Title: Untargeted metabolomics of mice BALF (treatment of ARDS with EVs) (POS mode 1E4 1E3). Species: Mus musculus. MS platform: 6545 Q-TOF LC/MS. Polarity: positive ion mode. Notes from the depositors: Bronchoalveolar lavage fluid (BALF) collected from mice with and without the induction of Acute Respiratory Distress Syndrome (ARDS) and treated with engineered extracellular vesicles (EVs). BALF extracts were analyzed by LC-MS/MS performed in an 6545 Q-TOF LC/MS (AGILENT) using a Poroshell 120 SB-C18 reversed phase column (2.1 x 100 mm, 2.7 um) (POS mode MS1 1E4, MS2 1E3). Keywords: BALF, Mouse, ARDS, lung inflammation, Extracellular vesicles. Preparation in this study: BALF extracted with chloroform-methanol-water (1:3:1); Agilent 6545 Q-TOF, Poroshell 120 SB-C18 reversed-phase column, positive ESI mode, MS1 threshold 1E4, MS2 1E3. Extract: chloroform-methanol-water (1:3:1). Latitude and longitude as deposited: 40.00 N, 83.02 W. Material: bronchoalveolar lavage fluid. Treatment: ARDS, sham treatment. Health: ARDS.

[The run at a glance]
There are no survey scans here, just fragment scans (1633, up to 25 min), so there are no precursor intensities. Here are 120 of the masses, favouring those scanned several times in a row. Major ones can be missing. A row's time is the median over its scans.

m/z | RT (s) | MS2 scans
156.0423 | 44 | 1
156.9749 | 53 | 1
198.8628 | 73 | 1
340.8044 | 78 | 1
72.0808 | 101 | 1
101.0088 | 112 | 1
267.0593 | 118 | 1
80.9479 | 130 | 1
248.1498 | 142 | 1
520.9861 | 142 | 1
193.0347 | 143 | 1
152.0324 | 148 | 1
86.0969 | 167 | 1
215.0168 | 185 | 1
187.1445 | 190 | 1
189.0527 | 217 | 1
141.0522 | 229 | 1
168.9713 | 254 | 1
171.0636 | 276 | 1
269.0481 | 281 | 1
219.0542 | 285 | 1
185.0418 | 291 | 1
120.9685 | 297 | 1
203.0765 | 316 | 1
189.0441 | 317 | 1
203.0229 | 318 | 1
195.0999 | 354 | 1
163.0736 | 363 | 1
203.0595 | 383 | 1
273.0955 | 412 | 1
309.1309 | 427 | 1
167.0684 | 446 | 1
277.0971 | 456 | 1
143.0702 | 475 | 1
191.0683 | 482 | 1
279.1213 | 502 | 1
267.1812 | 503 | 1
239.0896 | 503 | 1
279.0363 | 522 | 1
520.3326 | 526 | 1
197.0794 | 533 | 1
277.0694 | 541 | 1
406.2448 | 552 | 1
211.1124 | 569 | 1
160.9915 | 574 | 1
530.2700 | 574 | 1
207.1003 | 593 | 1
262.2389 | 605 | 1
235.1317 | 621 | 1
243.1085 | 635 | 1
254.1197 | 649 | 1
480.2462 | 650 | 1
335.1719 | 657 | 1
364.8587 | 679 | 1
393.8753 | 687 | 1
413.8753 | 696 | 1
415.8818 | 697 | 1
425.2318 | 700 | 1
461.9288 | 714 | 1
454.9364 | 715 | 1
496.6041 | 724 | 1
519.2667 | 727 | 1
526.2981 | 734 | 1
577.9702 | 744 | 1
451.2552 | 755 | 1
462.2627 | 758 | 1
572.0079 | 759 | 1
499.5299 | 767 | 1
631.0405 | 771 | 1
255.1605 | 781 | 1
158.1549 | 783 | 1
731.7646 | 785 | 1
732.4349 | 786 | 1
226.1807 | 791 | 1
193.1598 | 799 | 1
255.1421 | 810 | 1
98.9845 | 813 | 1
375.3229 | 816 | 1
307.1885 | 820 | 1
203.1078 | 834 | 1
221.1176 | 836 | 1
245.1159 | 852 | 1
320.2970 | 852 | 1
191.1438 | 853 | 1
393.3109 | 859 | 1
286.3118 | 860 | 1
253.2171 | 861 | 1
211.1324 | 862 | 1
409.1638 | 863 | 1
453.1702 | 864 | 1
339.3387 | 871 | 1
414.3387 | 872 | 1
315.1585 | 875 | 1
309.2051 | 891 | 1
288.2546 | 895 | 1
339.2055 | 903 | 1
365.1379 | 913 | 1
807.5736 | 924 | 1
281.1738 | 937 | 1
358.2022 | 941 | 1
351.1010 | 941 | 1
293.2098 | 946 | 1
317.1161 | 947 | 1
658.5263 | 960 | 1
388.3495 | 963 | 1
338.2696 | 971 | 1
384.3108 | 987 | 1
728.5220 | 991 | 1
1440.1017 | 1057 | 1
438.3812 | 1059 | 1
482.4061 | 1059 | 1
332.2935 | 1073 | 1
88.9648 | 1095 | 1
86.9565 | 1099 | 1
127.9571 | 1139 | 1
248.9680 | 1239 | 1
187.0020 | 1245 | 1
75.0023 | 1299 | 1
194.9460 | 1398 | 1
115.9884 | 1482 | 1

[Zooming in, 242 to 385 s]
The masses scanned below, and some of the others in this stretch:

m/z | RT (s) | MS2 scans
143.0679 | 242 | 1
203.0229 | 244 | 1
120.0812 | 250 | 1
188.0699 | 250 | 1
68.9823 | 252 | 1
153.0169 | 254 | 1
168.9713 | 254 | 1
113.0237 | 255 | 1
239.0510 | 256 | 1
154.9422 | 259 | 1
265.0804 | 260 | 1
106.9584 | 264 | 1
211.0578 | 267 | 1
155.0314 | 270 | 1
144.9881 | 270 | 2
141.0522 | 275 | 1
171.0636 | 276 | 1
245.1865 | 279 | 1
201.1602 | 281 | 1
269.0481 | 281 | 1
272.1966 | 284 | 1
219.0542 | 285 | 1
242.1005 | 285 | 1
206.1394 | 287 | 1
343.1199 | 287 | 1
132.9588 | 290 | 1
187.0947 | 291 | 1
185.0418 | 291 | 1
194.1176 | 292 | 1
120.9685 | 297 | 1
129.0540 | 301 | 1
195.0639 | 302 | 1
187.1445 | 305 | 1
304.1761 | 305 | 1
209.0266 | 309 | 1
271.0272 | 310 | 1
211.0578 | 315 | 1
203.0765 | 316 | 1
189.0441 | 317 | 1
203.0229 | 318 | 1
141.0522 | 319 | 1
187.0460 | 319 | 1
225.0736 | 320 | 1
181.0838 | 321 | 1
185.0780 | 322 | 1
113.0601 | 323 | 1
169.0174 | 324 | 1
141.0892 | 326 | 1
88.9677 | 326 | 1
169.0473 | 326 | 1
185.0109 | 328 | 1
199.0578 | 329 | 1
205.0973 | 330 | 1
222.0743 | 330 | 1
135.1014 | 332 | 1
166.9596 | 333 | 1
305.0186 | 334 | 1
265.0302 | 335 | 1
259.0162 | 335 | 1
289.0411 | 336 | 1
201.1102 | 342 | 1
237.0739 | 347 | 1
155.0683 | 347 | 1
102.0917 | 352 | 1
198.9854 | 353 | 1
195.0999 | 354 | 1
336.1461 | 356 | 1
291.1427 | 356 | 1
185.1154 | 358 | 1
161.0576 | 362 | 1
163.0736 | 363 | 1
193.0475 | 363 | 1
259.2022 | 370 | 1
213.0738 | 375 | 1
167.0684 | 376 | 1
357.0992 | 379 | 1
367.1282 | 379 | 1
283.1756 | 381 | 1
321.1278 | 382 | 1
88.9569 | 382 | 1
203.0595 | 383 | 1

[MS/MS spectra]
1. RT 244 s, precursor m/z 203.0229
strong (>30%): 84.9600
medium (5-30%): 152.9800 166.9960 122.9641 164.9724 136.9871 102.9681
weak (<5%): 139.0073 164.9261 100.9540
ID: Reads as inorganic or metal-containing ion. Confidence 0.80.

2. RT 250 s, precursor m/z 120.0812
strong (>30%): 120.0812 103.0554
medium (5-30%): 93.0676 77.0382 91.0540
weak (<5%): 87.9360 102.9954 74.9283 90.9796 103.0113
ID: Ion formula C8H10N+; adduct and structure open. A better scan would help confirm this.

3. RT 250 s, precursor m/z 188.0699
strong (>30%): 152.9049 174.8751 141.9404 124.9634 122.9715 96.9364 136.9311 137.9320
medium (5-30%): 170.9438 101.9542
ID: Best ion formula, uncertain: C6H11ClN5+. Much of the strong signal is not assigned to this ion.

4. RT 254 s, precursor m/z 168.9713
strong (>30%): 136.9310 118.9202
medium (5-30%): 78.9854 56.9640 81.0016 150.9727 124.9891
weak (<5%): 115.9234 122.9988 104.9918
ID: Reads as inorganic or metal-containing ion. A better scan would help confirm this. Confidence 0.78.

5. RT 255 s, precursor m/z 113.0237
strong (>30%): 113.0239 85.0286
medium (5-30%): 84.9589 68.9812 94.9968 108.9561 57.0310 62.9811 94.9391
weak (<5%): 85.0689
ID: Likely formula C5H4O3 ([M+H]+, ion C5H5O3+). Confidence 0.81.
Annotated peaks:
  85.0286 C4H5O2+ (loss of CO)
  113.0239 C5H5O3+ (precursor)
Candidates for C5H4O3 [M+H]+, with the chance of each:
  5-methylfuran-2,3-dione, CC1=CC(=O)C(=O)O1 0.06
  5-hydroxyfuran-2-carbaldehyde, O=Cc1ccc(O)o1 0.05
  2-hydroxyfuran-3-carbaldehyde, O=Cc1ccoc1O 0.05
  something else 0.84

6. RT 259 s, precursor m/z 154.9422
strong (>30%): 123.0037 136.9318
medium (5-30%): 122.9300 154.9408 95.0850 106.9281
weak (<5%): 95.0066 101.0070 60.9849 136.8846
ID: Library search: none. Formula: undetermined. Mass differences fit H2O to 136.9318.

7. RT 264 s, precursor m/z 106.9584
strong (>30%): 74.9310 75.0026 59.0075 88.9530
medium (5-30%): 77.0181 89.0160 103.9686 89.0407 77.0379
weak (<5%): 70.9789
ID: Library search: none. Formula: undetermined. Mass differences fit CH4O to 74.9310.

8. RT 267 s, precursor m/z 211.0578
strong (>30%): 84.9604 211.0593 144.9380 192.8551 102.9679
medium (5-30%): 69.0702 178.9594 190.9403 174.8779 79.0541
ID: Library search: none. Formula: undetermined.

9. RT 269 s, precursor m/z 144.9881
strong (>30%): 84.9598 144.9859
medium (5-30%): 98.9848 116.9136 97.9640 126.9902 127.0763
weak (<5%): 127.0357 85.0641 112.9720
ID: Reads as inorganic or metal-containing ion. Confidence 0.80.

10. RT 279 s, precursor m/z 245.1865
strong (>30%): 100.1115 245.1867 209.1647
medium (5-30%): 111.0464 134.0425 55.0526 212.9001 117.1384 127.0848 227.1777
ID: Best ion formula, uncertain: C12H25N2O3+. A better scan would help confirm this. Confidence 0.83.
Annotated peaks:
  100.1115 C6H14N+
  117.1384 C6H17N2+
  209.1647 C12H21N2O+ (loss of 2 H2O)
  245.1867 C12H25N2O3+ (precursor)

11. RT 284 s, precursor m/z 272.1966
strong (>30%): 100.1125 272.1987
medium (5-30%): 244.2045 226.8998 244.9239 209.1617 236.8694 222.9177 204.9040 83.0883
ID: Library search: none. Formula: undetermined.

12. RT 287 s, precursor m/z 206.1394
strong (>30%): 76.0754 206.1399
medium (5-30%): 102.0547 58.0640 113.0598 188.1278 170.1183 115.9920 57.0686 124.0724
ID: Likely Dexpanthenol, CC(C)(CO)C(O)C(=O)NCCCO (C9H19NO4, [M+H]+). Confidence 0.79. Class: Fatty Acyls.
Annotated peaks:
  58.0640 C3H8N+
  76.0754 C3H10NO+
  102.0547 C4H8NO2+ (piece *C(=O)NCCCO)
  113.0598 C6H9O2+
  170.1183 C9H16NO2+ (loss of 2 H2O)
  188.1278 C9H18NO3+ (loss of H2O)
  206.1399 C9H20NO4+ (precursor)
Candidates for C9H19NO4 [M+H]+, with the chance of each:
  Dexpanthenol, CC(C)(CO)C(O)C(=O)NCCCO 0.79
  something else 0.21

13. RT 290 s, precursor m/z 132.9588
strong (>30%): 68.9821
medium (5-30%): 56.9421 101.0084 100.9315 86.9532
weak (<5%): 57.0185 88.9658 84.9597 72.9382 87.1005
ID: Reads as inorganic or metal-containing ion. Confidence 0.80.

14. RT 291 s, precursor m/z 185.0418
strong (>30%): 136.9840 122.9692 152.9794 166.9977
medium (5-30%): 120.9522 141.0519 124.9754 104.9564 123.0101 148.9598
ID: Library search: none. Formula: undetermined. Mass differences fit CO2 to 141.0519.

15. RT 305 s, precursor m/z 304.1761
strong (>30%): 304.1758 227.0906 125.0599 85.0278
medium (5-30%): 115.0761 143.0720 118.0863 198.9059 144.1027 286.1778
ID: acylcarnitine; CAR 7:1;O2; C14H25NO6; [M+H]+. The places of the oxygens and of any double bond are not determined.
Annotated peaks:
  85.0278 C4H5O2+
  115.0761 C6H11O2+
  118.0863 C5H12NO2+
  125.0599 C7H9O2+
  143.0720 C10H9N+•
  144.1027 C7H14NO2+
  227.0906 C11H15O5+
  304.1758 C14H26NO6+ (precursor)

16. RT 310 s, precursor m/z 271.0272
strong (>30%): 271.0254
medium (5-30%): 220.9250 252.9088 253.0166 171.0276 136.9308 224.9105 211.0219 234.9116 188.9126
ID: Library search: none. Formula: undetermined. Mass differences fit H2O to 253.0166.

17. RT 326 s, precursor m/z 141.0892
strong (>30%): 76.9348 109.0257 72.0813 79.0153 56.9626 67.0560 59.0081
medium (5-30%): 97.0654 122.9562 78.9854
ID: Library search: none. Formula: undetermined.

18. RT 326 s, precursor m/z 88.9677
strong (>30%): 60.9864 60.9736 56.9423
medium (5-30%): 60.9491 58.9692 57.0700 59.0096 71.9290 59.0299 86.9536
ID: Reads as inorganic or metal-containing ion. Confidence 0.80.

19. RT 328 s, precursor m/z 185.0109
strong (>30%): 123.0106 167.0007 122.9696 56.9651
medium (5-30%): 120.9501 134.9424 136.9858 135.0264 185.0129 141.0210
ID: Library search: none. Formula: undetermined. Mass differences fit H2O to 167.0007, CO2 to 141.0210.

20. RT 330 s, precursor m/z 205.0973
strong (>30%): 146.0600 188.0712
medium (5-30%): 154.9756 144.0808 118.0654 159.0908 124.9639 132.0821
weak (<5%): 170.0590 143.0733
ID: [M+H]+ of Tryptophan (C11H12N2O2); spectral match. NC(Cc1c[nH]c2ccccc12)C(=O)O Could also be O=C(O)CNCc1c[nH]c2ccccc12. Compound class: Organoheterocyclic compounds > Indoles and derivatives.
Annotated peaks:
  118.0654 C8H8N+ (loss of C3H5NO2)
  144.0808 C10H10N+ (loss of CH3NO2)
  146.0600 C9H8NO+ (loss of C2H5NO)
  159.0908 C10H11N2+ (loss of CH2O2)
  170.0590 C11H8NO+ (loss of H2O + NH3)
  188.0712 C11H10NO2+ (loss of NH3)

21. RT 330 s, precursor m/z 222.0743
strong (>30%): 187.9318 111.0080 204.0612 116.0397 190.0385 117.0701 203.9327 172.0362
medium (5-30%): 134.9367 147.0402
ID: Best ion formula, uncertain: C9H13NNaO4+. Much of the strong signal is not assigned to this ion.

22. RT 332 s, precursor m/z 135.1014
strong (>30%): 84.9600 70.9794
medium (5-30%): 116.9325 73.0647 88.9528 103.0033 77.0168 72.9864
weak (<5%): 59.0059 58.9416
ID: Best ion formula, uncertain: C6H15O3+. Much of the strong signal is not assigned to this ion.

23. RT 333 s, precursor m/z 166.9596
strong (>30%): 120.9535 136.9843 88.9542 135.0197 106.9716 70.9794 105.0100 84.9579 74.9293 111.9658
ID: Reads as inorganic or metal-containing ion. A better scan would help confirm this. Confidence 0.67.

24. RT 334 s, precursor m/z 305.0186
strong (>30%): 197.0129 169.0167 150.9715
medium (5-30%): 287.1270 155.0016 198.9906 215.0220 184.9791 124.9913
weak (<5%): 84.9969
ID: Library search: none. Ranked ion formulas (unconfirmed): C7H15O9P2+ 0.34.

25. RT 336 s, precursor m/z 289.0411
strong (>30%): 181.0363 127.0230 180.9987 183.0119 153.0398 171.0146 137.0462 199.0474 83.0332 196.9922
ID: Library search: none. Ranked ion formulas (unconfirmed): C8H9N4O8+ 0.08.

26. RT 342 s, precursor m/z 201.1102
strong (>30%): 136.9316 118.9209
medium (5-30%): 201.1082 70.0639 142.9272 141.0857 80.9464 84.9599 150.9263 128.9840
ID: Reads as inorganic or metal-containing ion. A better scan would help confirm this. Confidence 0.78.

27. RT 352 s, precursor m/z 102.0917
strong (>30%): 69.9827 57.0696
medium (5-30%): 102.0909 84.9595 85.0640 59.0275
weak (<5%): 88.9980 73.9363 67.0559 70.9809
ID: Ion formula C5H12NO+; adduct and structure open. Much of the strong signal is not assigned to this ion.

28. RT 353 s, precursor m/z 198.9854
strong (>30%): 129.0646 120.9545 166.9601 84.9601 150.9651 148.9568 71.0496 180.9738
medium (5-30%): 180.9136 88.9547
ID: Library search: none. Formula: undetermined. Mass differences fit H2O to 180.9738.

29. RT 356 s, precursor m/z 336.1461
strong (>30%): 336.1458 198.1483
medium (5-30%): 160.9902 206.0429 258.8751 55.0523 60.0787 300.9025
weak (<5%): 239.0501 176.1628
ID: Tentatively CCCCOCC(O)C[N+](C)(C)CC(O)CS(=O)(=O)[O-] (C12H27NO6S, [M+Na]+). A better scan would help confirm this. Confidence 0.68.
Annotated peaks:
  160.9902 C5H5O4S+
  198.1483 C11H20NO2+
  336.1458 C12H27NNaO6S+ (precursor)
Candidates for C12H27NO6S [M+Na]+, with the chance of each:
  CCCCOCC(O)C[N+](C)(C)CC(O)CS(=O)(=O)[O-] 0.68
  something else 0.32

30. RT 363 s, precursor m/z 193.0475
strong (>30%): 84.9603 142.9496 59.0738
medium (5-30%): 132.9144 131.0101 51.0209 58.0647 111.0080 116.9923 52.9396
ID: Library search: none. Formula: undetermined.

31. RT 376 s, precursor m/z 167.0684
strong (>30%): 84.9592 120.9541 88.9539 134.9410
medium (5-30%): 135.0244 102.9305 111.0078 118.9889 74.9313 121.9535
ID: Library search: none. Formula: undetermined.

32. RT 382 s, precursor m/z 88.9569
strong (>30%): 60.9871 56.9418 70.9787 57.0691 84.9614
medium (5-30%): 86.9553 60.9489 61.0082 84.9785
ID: Reads as inorganic or metal-containing ion. Confidence 0.80.

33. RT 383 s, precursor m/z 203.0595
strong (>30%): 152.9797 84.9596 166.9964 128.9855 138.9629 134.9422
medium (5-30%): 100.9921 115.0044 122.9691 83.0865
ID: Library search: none. Formula: undetermined.

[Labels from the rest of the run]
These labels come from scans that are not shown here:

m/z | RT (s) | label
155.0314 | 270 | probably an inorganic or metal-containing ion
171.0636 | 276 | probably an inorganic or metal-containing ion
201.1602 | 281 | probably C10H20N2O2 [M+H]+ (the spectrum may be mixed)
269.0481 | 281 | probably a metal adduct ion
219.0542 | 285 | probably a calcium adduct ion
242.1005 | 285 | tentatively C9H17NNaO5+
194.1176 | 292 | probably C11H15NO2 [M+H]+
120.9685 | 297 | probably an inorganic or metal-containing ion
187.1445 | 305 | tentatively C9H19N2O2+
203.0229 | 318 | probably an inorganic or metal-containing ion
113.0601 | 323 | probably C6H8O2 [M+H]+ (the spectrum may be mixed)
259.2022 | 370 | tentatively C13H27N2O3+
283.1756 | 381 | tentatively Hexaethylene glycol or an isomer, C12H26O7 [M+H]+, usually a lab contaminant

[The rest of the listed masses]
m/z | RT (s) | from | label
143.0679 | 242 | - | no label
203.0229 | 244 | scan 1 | probably an inorganic or metal-containing ion
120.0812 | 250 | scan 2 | probably C8H10N+
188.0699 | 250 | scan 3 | tentatively C6H11ClN5+ (the spectrum may be mixed)
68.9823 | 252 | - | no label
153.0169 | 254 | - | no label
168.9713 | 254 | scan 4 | probably an inorganic or metal-containing ion
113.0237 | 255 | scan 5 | probably C5H4O3 [M+H]+
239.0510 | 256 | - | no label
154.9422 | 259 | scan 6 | no label
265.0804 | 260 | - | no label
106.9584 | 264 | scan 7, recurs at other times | no label (perhaps background, or a peak's tail)
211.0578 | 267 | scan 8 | no label
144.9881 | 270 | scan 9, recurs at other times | probably an inorganic or metal-containing ion (perhaps background, or a peak's tail)
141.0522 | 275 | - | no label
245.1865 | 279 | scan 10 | tentatively C12H25N2O3+
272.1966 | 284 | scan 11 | no label
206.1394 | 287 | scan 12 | likely Dexpanthenol, C9H19NO4 [M+H]+
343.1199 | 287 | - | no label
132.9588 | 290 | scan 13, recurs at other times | probably an inorganic or metal-containing ion (perhaps background, or a peak's tail)
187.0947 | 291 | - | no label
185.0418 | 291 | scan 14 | no label
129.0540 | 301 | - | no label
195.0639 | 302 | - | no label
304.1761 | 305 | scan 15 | CAR 7:1;O2, C14H25NO6 [M+H]+
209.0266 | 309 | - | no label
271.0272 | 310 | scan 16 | no label
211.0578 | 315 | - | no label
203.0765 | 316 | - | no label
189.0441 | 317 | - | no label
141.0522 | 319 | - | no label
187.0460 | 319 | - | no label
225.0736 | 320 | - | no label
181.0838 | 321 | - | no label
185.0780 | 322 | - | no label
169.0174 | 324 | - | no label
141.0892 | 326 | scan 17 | no label
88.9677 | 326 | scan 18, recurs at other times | probably an inorganic or metal-containing ion (perhaps background, or a peak's tail)
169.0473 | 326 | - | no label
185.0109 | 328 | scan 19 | no label
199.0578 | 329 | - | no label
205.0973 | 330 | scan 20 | putatively Tryptophan or an isomer, C11H12N2O2 [M+H]+
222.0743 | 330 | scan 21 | tentatively C9H13NNaO4+ (the spectrum may be mixed)
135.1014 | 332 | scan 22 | tentatively C6H15O3+ (the spectrum may be mixed)
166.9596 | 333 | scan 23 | probably an inorganic or metal-containing ion
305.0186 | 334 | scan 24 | no label
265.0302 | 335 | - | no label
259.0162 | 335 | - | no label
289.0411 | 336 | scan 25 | no label
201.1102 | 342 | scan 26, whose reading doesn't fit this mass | no label
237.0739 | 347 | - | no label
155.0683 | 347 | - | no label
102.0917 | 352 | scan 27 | probably C5H12NO+ (the spectrum may be mixed)
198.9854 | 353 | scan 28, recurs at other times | no label (perhaps background, or a peak's tail)
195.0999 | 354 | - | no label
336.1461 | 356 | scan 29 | tentatively CCCCOCC(O)C[N+](C)(C)CC(O)CS(=O)(=O)[O-], C12H27NO6S [M+Na]+
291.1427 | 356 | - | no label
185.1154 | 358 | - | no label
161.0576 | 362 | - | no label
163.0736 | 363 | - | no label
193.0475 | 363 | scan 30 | no label
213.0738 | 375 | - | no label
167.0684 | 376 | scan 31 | no label
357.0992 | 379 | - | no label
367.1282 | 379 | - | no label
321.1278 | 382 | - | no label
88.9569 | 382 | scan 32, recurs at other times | probably an inorganic or metal-containing ion (perhaps background, or a peak's tail)
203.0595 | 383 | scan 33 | no label